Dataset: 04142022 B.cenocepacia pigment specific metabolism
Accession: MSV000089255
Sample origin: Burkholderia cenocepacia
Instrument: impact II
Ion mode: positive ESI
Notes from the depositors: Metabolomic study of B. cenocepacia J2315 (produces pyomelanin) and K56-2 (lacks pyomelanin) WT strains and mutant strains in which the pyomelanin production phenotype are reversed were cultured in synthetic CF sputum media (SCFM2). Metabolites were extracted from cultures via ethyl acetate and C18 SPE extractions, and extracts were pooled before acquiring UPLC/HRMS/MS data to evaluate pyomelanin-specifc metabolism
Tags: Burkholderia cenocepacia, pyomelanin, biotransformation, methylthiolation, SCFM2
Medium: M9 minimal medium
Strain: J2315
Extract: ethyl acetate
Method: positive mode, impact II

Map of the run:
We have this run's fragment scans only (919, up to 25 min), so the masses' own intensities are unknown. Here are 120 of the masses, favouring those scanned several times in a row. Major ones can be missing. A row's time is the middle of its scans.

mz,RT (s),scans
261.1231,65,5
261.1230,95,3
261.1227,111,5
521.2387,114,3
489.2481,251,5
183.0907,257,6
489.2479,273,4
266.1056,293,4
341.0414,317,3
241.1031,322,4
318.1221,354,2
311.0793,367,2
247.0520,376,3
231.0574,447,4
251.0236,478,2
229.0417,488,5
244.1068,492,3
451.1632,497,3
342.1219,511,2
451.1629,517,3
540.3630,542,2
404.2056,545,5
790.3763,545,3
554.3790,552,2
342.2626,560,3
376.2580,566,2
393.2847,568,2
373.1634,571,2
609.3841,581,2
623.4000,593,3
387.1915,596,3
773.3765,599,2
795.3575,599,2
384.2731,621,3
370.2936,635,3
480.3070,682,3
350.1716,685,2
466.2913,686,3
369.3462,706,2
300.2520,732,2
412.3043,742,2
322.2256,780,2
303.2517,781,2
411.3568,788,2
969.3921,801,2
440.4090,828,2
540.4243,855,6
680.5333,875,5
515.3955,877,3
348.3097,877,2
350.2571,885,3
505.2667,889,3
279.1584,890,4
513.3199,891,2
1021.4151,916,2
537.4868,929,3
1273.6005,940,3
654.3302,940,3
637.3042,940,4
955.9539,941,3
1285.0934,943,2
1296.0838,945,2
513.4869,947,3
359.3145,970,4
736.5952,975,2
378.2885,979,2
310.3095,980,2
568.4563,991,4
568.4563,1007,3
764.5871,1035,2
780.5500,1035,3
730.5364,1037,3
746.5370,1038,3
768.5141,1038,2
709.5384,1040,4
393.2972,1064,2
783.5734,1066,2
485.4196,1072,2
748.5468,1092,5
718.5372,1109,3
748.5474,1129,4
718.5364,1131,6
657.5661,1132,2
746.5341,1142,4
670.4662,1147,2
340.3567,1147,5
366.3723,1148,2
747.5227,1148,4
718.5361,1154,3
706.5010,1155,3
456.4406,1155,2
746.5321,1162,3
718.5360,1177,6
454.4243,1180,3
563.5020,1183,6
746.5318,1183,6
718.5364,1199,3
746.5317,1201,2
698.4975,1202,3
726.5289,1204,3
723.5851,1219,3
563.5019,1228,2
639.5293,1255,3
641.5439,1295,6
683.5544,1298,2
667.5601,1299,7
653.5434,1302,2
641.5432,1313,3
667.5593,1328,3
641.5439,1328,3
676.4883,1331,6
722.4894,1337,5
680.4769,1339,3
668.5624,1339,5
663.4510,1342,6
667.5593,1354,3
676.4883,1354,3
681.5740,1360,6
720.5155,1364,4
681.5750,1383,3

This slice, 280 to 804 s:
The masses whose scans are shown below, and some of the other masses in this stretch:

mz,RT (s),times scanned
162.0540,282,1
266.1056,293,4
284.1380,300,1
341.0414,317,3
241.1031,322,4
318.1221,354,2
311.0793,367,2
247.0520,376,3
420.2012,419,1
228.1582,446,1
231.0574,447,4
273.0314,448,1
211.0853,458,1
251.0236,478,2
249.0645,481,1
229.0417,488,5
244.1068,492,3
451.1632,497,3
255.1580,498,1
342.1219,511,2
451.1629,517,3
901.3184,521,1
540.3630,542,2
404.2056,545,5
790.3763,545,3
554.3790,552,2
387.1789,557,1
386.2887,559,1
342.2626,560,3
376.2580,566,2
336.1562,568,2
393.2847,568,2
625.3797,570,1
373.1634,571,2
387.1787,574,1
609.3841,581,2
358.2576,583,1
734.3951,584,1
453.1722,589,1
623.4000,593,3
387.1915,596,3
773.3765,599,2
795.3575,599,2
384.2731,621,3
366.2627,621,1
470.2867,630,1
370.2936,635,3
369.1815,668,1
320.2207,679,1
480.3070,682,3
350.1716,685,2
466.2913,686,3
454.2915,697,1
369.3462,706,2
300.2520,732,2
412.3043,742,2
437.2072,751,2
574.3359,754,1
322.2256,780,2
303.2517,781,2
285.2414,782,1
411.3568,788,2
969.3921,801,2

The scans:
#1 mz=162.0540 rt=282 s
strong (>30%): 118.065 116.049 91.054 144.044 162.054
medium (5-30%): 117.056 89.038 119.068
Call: Level 2: Indole-3-carboxylic acid | C9H7NO2 | [M+H]+ | O=C(O)c1c[nH]c2ccccc12 Stereochemistry is not determined.
Peaks: 89.038 = C7H5+ loss of C2H3NO2 | 91.054 = C7H7+ loss of C2HNO2 | 116.049 = C8H6N+ loss of CH2O2 | 117.056 = C8H7N+• | 118.065 = C8H8N+ loss of CO2 | 144.044 = C9H6NO+ loss of H2O | 162.054 = C9H8NO2+ precursor

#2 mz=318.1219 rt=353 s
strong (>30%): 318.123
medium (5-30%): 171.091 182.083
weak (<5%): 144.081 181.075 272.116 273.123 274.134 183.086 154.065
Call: Composition C19H16N3O2+; not identified further. (p = 0.95).
Peaks: 144.081 = C10H10N+ | 154.065 = C11H8N+ | 171.091 = C11H11N2+ | 181.075 = C12H9N2+ | 182.083 = C12H10N2+• | 274.134 = C18H16N3+ loss of CO2 | 318.123 = C19H16N3O2+ precursor

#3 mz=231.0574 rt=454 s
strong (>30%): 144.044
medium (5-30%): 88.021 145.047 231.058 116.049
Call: Tentatively 3-(4,5-dihydro-1,3-thiazole-2-carbonyl)-1H-indole, O=C(C1=NCCS1)c1c[nH]c2ccccc12 (C12H10N2OS, [M+H]+). (p = 0.56).
Peaks: 88.021 = C3H6NS+ | 116.049 = C8H6N+ | 144.044 = C9H6NO+ loss of C3H5NS | 231.058 = C12H11N2OS+ precursor
Possible structures for C12H10N2OS [M+H]+ (probability): 3-(4,5-dihydro-1,3-thiazole-2-carbonyl)-1H-indole, O=C(C1=NCCS1)c1c[nH]c2ccccc12: 0.56 | none of these: 0.44

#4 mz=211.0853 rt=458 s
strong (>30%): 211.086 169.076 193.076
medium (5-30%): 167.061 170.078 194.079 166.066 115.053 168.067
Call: 1-acetyl beta carboline, CC(=O)c1nccc2c1[nH]c1ccccc12; C13H10N2O, [M+H]+. No standard was run. (p = 0.94).
Peaks: 115.053 = C9H7+ loss of C4H4N2O | 166.066 = C12H8N+ loss of CH3NO | 167.061 = C11H7N2+ loss of C2H4O | 169.076 = C11H9N2+ loss of C2H2O | 193.076 = C13H9N2+ loss of H2O | 211.086 = C13H11N2O+ precursor
Possible structures for C13H10N2O [M+H]+ (probability): 1-acetyl beta carboline, CC(=O)c1nccc2c1[nH]c1ccccc12: 0.94 | none of these: 0.06

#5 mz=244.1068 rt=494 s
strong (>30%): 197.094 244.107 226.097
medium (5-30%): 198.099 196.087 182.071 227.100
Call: C13H14N3O2+; most likely C13H13N3O2 as [M+H]+. No structure assigned. (p = 0.79).
Peaks: 182.071 = C11H8N3+ loss of C2H6O2 | 196.087 = C12H10N3+ loss of CH4O2 | 197.094 = C12H11N3+• | 226.097 = C13H12N3O+ loss of H2O | 244.107 = C13H14N3O2+ precursor

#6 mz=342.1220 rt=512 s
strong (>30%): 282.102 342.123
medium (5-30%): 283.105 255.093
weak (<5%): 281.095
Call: C21H16N3O2+; most likely C21H15N3O2 as [M+H]+. No structure assigned. (p = 0.96).
Peaks: 255.093 = C18H11N2+ loss of C3H5NO2 | 282.102 = C19H12N3+ loss of C2H4O2 | 342.123 = C21H16N3O2+ precursor
Possible structures for C21H15N3O2 [M+H]+ (probability): COC(=O)c1cc2c([nH]c3ccccc32)c(-c2c[nH]c3ccccc23)n1: 0.45 | COC(=O)c1cc2c([nH]c3ccccc32)c(-c2cc3ccccc3[nH]2)n1: 0.17 | none of these: 0.38

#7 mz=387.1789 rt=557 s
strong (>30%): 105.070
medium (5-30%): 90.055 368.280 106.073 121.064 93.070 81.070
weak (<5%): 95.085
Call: C22H27O6+; most likely C22H26O6 as [M+H]+. No structure assigned. (p = 0.90).
Peaks: 81.070 = C6H9+ | 93.070 = C7H9+ | 95.085 = C7H11+ | 105.070 = C8H9+ | 121.064 = C8H9O+
Possible structures for C22H26O6 [M+H]+ (probability): Cc1ccc(C2OC3COC(c4ccc(C)cc4)OC3C(C(O)CO)O2)cc1: 0.51 | Cc1ccc(C2OCC(C3OC(c4ccc(C)cc4)OC3C(O)CO)O2)cc1: 0.05 | Cc1ccc(C2OCC(C(O)C(O)C3COC(c4ccc(C)cc4)O3)O2)cc1: 0.04 | none of these: 0.40

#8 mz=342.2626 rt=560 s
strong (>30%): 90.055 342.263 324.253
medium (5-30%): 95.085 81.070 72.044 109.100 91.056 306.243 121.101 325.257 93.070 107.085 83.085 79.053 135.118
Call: Composition C19H36NO4+; not identified further. (p = 1.00).
Peaks: 72.044 = C3H6NO+ | 79.053 = C6H7+ | 81.070 = C6H9+ | 83.085 = C6H11+ | 90.055 = C3H8NO2+ | 93.070 = C7H9+ | 95.085 = C7H11+ | 107.085 = C8H11+ | 109.100 = C8H13+ | 121.101 = C9H13+ | 306.243 = C19H32NO2+ loss of 2 H2O | 324.253 = C19H34NO3+ loss of H2O | 342.263 = C19H36NO4+ precursor

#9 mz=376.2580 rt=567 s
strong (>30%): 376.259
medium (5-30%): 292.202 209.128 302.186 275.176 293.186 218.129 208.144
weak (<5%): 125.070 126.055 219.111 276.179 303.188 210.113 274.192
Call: [M+H]+ of C21H33N3O3, probably CC(C)(C)C(=O)Nc1cc(NC(=O)C(C)(C)C)cc(NC(=O)C(C)(C)C)c1. (p = 0.71).
Peaks: 125.070 = C6H9N2O+ | 126.055 = C6H8NO2+ | 208.144 = C11H18N3O+ | 209.128 = C11H17N2O2+ | 210.113 = C11H16NO3+ | 218.129 = C12H16N3O+ | 274.192 = C16H24N3O+ | 275.176 = C16H23N2O2+ | 292.202 = C16H26N3O2+ loss of C5H8O | 293.186 = C16H25N2O3+ loss of C5H9N | 302.186 = C17H24N3O2+ loss of C4H10O | 376.259 = C21H34N3O3+ precursor
Possible structures for C21H33N3O3 [M+H]+ (probability): CC(C)(C)C(=O)Nc1cc(NC(=O)C(C)(C)C)cc(NC(=O)C(C)(C)C)c1: 0.71 | none of these: 0.29

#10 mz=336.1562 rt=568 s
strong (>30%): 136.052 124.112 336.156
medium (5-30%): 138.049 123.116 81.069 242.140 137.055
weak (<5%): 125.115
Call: Ion formula probably C15H27ClNO5+. (p = 0.50).
Peaks: 81.069 = C6H9+ | 123.116 = C9H15+ | 124.112 = C8H14N+ | 136.052 = C5H11ClNO+ | 242.140 = C12H20NO4+ loss of C3H7ClO | 336.156 = C15H27ClNO5+ precursor
Possible structures for C15H26ClNO5 [M+H]+ (probability): CC1(C)CC(OC(=O)CCC(=O)O)CC(C)(C)N1OCCCl (in silico): 0.15 | none of these: 0.85

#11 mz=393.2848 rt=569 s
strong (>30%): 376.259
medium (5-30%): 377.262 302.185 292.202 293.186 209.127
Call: Appears at about the same time as scan 9, and together they fit one molecule, C21H33N3O3, as [M+H]+ there and [M+NH4]+ here. Tentatively CC(C)(C)C(=O)Nc1cc(NC(=O)C(C)(C)C)cc(NC(=O)C(C)(C)C)c1 (C21H33N3O3, [M+NH4]+). (p = 0.67).
Peaks: 209.127 = C11H17N2O2+ | 292.202 = C16H26N3O2+ | 293.186 = C16H25N2O3+ | 376.259 = C21H34N3O3+ loss of NH3
Possible structures for C21H33N3O3 [M+NH4]+ (probability): CC(C)(C)C(=O)Nc1cc(NC(=O)C(C)(C)C)cc(NC(=O)C(C)(C)C)c1: 0.67 | N-[3,5-bis(2-methylbutanoylamino)phenyl]-2-methylbutanamide, CCC(C)C(=O)Nc1cc(NC(=O)C(C)CC)cc(NC(=O)C(C)CC)c1: 0.05 | none of these: 0.28

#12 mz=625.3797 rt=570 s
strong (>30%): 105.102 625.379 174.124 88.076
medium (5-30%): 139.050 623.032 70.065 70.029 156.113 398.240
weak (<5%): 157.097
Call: Small ions: 139.050 C6H7N2O2+, 105.102 C4H13N2O+, 88.076 C4H10NO+, 70.065 C4H8N+, 70.029 C3H4NO+.

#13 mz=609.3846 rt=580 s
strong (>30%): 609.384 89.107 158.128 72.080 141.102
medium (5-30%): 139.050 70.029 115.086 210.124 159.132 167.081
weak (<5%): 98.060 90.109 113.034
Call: Small ions: 139.050 C6H7N2O2+, 115.086 C5H11N2O+, 89.107 C4H13N2+, 72.080 C4H10N+, 70.029 C3H4NO+.

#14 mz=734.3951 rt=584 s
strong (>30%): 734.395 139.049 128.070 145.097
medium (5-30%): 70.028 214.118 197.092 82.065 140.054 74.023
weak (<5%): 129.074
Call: Small ions: 145.097 C6H13N2O2+, 139.049 C6H7N2O2+, 82.065 C5H8N+, 74.023 C2H4NO2+, 70.028 C3H4NO+.

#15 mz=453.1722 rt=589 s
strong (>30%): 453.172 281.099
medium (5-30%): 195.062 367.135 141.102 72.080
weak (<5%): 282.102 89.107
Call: C20H30NaO10+; most likely C20H30O10 as [M+Na]+. No structure assigned. (p = 0.97).
Peaks: 195.062 = C8H12NaO4+ | 281.099 = C12H18NaO6+ | 367.135 = C16H24NaO8+ loss of C4H6O2 | 453.172 = C20H30NaO10+ precursor
Possible structures for C20H30O10 [M+Na]+ (probability): CC1CC(=O)OC(C)CC(=O)OC(C)CC(=O)OC(C)CC(=O)OC(C)CC(=O)O1: 0.51 | CCC1OC(=O)C(CC)OC(=O)C(CC)OC(=O)C(CC)OC(=O)C(CC)OC1=O: 0.04 | none of these: 0.45

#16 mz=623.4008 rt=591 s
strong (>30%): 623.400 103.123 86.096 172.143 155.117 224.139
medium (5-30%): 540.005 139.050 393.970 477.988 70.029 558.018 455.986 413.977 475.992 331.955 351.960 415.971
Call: Small ions: 172.143 C8H18N3O+, 103.123 C5H15N2+, 86.096 C5H12N+, 70.029 C3H4NO+. Commonly read as 86.096 (leucine or isoleucine immonium), though other structures fit.

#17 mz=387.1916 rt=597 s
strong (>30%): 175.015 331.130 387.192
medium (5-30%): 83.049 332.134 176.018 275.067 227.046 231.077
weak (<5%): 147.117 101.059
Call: Ion formula probably C21H27N2O5+.

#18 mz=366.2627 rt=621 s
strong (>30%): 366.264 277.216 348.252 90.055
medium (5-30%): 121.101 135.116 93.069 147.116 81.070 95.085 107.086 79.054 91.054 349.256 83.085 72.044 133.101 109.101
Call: Composition C21H36NO4+; not identified further. (p = 0.99).
Peaks: 72.044 = C3H6NO+ | 79.054 = C6H7+ | 81.070 = C6H9+ | 83.085 = C6H11+ | 90.055 = C3H8NO2+ | 91.054 = C7H7+ | 93.069 = C7H9+ | 95.085 = C7H11+ | 107.086 = C8H11+ | 109.101 = C8H13+ | 121.101 = C9H13+ | 133.101 = C10H13+ | 135.116 = C10H15+ | 147.116 = C11H15+ | 277.216 = C18H29O2+ loss of C3H7NO2 | 348.252 = C21H34NO3+ loss of H2O | 366.264 = C21H36NO4+ precursor

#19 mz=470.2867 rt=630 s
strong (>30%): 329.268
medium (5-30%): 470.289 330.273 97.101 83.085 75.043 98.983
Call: Composition C21H45NO8P+; not identified further. (p = 0.96).
Peaks: 75.043 = C3H7O2+ | 83.085 = C6H11+ | 97.101 = C7H13+ | 98.983 = H4O4P+ | 329.268 = C19H37O4+ | 470.289 = C21H45NO8P+ precursor

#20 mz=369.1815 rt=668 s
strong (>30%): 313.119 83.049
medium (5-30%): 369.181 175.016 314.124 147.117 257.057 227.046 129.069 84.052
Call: Ion formula probably C19H30O5P+. (p = 0.67).
Peaks: 83.049 = C5H7O+ | 129.069 = C10H9+ | 147.117 = C11H15+ | 175.016 = C6H8O4P+ | 227.046 = C10H12O4P+ | 257.057 = C11H14O5P+ | 313.119 = C15H22O5P+ loss of C4H8 | 369.181 = C19H30O5P+ precursor
Possible structures for C19H29O5P [M+H]+ (probability): CC(C)(C)c1ccc(OP2(=O)OCC3(COC3)CO2)c(C(C)(C)C)c1 (in silico): 0.14 | none of these: 0.86

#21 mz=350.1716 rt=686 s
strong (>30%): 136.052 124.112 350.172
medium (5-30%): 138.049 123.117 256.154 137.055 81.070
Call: Small ions: 124.112 C8H14N+, 123.117 C9H15+, 81.070 C6H9+.

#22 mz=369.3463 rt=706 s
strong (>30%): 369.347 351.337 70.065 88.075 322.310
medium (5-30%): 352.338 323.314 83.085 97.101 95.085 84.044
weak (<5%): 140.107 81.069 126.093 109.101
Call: C22H45N2O2+; most likely C22H44N2O2 as [M+H]+. No structure assigned. (p = 0.74).
Peaks: 70.065 = C4H8N+ | 81.069 = C6H9+ | 83.085 = C6H11+ | 84.044 = C4H6NO+ | 88.075 = C4H10NO+ | 95.085 = C7H11+ | 97.101 = C7H13+ | 109.101 = C8H13+ | 140.107 = C8H14NO+ | 322.310 = C21H40NO+ loss of CH5NO | 351.337 = C22H43N2O+ loss of H2O | 369.347 = C22H45N2O2+ precursor

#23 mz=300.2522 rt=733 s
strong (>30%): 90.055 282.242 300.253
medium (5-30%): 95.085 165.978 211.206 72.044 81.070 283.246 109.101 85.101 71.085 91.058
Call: C17H34NO3+; most likely C17H33NO3 as [M+H]+. No structure assigned. (p = 0.99).
Peaks: 71.085 = C5H11+ | 72.044 = C3H6NO+ | 81.070 = C6H9+ | 85.101 = C6H13+ | 90.055 = C3H8NO2+ | 95.085 = C7H11+ | 109.101 = C8H13+ | 211.206 = C14H27O+ loss of C3H7NO2 | 282.242 = C17H32NO2+ loss of H2O | 300.253 = C17H34NO3+ precursor
Possible structures for C17H33NO3 [M+H]+ (probability): 3-(tetradecanoylamino)propanoic acid, CCCCCCCCCCCCCC(=O)NCCC(=O)O: 0.38 | none of these: 0.62

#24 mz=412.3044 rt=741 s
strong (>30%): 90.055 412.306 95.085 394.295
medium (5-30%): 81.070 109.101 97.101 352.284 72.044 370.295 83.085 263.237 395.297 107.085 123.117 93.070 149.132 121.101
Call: Composition C23H42NO5+; not identified further. (p = 0.99). Class: Carboxylic acids and derivatives.
Peaks: 72.044 = C3H6NO+ | 81.070 = C6H9+ | 83.085 = C6H11+ | 90.055 = C3H8NO2+ | 93.070 = C7H9+ | 95.085 = C7H11+ | 97.101 = C7H13+ | 107.085 = C8H11+ | 109.101 = C8H13+ | 121.101 = C9H13+ | 123.117 = C9H15+ | 149.132 = C11H17+ | 263.237 = C18H31O+ | 352.284 = C21H38NO3+ loss of C2H4O2 | 370.295 = C21H40NO4+ loss of C2H2O | 394.295 = C23H40NO4+ loss of H2O | 412.306 = C23H42NO5+ precursor

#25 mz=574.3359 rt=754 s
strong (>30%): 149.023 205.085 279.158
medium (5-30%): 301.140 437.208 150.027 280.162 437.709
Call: [2M+NH4]+ of C16H22O4; a weak lead is Butyl isobutyl phthalate, CCCCOC(=O)c1ccccc1C(=O)OCC(C)C or something close to it. (p = 0.50). Class: Benzene and substituted derivatives. Another ion of the same compound would help confirm this.
Peaks: 149.023 = C8H5O3+ | 205.085 = C12H13O3+ | 279.158 = C16H23O4+

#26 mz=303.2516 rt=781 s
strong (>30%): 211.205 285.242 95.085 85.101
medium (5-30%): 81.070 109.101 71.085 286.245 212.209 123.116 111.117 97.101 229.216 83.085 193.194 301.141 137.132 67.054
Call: MG 14:0, C17H34O4, [M+H]+ (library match).
Peaks: 67.054 = C5H7+ | 71.085 = C5H11+ | 81.070 = C6H9+ | 83.085 = C6H11+ | 85.101 = C6H13+ | 95.085 = C7H11+ | 97.101 = C7H13+ | 109.101 = C8H13+ | 111.117 = C8H15+ | 123.116 = C9H15+ | 137.132 = C10H17+ | 193.194 = C14H25+ | 211.205 = C14H27O+ loss of C3H8O3 | 229.216 = C14H29O2+ loss of C3H6O2 | 285.242 = C17H33O3+ loss of H2O

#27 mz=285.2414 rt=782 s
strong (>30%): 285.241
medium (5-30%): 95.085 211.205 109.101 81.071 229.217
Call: Elutes with scan 26, and together they fit one molecule, C17H34O4, as [M+H]+ there and [M+H-H2O]+ here. The ion is then C17H33O3+.
Peaks: 81.071 = C6H9+ | 95.085 = C7H11+ | 109.101 = C8H13+ | 211.205 = C14H27O+ loss of C3H6O2 | 229.217 = C14H29O2+ loss of C3H4O | 285.241 = C17H33O3+ precursor

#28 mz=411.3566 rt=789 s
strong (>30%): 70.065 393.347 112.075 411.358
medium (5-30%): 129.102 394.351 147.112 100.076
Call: C24H47N2O3+; most likely C24H46N2O3 as [M+H]+. No structure assigned. (p = 0.72).
Peaks: 70.065 = C4H8N+ | 100.076 = C5H10NO+ | 112.075 = C6H10NO+ | 129.102 = C6H13N2O+ | 147.112 = C6H15N2O2+ | 393.347 = C24H45N2O2+ loss of H2O | 411.358 = C24H47N2O3+ precursor

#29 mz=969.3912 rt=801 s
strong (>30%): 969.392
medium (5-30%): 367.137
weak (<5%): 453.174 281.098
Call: C44H66NaO22+; most likely C44H66O22 as [M+Na]+. No structure assigned. A better scan would help confirm this. (p = 0.78).
Peaks: 281.098 = C12H18NaO6+ | 969.392 = C44H66NaO22+ precursor
Possible structures for C44H66O22 [M+Na]+ (probability): CC1CC(=O)OC(C)CC(=O)OC(C)CC(=O)OC(C)CC(=O)OC(C)CC(=O)OC(C)CC(=O)OC(C)CC(=O)OC(C)CC(=O)OC(C)CC(=O)OC(C)CC(=O)OC(C)CC(=O)O1 (in silico): 0.13 | none of these: 0.87

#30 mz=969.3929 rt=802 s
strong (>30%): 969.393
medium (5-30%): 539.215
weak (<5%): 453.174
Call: C44H66NaO22+; most likely C44H66O22 as [M+Na]+. No structure assigned. A better scan would help confirm this. (p = 0.78).
Possible structures for C44H66O22 [M+Na]+ (probability): CC1CC(=O)OC(C)CC(=O)OC(C)CC(=O)OC(C)CC(=O)OC(C)CC(=O)OC(C)CC(=O)OC(C)CC(=O)OC(C)CC(=O)OC(C)CC(=O)OC(C)CC(=O)OC(C)CC(=O)O1 (in silico): 0.13 | none of these: 0.87

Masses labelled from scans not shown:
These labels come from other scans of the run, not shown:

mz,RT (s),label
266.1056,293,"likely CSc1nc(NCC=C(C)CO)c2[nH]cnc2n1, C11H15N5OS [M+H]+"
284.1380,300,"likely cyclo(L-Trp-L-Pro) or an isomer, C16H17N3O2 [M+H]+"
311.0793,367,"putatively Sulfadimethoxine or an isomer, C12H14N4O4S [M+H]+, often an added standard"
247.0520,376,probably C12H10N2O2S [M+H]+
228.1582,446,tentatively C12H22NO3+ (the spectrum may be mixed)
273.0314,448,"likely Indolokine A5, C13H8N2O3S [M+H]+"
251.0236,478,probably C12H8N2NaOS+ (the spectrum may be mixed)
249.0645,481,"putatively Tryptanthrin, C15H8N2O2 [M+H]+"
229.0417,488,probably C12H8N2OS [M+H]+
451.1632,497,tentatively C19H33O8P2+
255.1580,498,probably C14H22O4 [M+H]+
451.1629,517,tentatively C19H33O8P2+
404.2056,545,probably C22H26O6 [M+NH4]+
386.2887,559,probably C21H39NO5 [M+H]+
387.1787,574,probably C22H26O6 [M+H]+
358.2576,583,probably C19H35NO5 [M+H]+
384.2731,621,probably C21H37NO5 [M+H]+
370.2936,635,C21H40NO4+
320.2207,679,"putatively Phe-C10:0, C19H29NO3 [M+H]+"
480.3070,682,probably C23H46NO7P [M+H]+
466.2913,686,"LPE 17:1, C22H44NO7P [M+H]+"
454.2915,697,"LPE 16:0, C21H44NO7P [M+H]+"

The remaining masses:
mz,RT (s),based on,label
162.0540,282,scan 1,"putatively Indole-3-carboxylic acid, C9H7NO2 [M+H]+"
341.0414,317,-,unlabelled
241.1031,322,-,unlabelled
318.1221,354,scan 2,C19H16N3O2+
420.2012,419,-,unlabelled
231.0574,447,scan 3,"tentatively 3-(4,5-dihydro-1,3-thiazole-2-carbonyl)-1H-indole, C12H10N2OS [M+H]+"
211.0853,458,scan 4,"1-acetyl beta carboline, C13H10N2O [M+H]+"
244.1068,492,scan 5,probably C13H13N3O2 [M+H]+
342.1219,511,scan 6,probably C21H15N3O2 [M+H]+
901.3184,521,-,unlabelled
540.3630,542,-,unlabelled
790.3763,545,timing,probably [2M+NH4]+ of the molecule that gives 404.2056 (C22H26O6)
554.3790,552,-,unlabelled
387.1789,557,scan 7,probably C22H26O6 [M+H]+
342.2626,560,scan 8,C19H36NO4+
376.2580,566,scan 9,"likely CC(C)(C)C(=O)Nc1cc(NC(=O)C(C)(C)C)cc(NC(=O)C(C)(C)C)c1, C21H33N3O3 [M+H]+, usually a lab contaminant"
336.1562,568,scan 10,tentatively C15H27ClNO5+
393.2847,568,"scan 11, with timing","probably [M+NH4]+ of the molecule that gives 376.2580 (C21H33N3O3), usually a lab contaminant"
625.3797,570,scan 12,unlabelled
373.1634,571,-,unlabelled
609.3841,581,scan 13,unlabelled
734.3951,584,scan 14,unlabelled
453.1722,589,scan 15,probably C20H30O10 [M+Na]+
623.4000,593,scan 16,unlabelled
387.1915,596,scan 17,tentatively C21H27N2O5+
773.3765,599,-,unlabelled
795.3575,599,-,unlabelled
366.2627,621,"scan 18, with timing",probably [M+H-H2O]+ of the molecule that gives 384.2731 (C21H37NO5)
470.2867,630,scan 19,C21H45NO8P+
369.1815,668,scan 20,tentatively C19H30O5P+
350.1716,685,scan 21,unlabelled
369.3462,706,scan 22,probably C22H44N2O2 [M+H]+
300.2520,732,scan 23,probably C17H33NO3 [M+H]+
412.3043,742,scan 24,C23H42NO5+
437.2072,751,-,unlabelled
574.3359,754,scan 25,"tentatively Butyl isobutyl phthalate or an isomer, C16H22O4 [2M+NH4]+, usually a lab contaminant"
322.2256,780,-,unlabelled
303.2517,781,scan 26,"putatively MG 14:0, C17H34O4 [M+H]+"
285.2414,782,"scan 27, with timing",probably [M+H-H2O]+ of the molecule that gives 303.2517 (putatively MG 14:0)
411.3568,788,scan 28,probably C24H46N2O3 [M+H]+
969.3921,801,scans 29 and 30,probably C44H66O22 [M+Na]+

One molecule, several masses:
- At 545 s, 2 masses probably come from one molecule, C22H26O6: 404.2056 [M+NH4]+ and 790.3763 [2M+NH4]+.
- At 566 s, 2 masses probably come from one molecule, likely CC(C)(C)C(=O)Nc1cc(NC(=O)C(C)(C)C)cc(NC(=O)C(C)(C)C)c1 (C21H33N3O3), usually a lab contaminant: 376.2580 [M+H]+ and 393.2847 [M+NH4]+.
- At 621 s, 2 masses probably come from one molecule, C21H37NO5: 384.2731 [M+H]+ and 366.2627 [M+H-H2O]+.
- At 781 s, 2 masses probably come from one molecule, putatively MG 14:0 (C17H34O4): 303.2517 [M+H]+ and 285.2414 [M+H-H2O]+.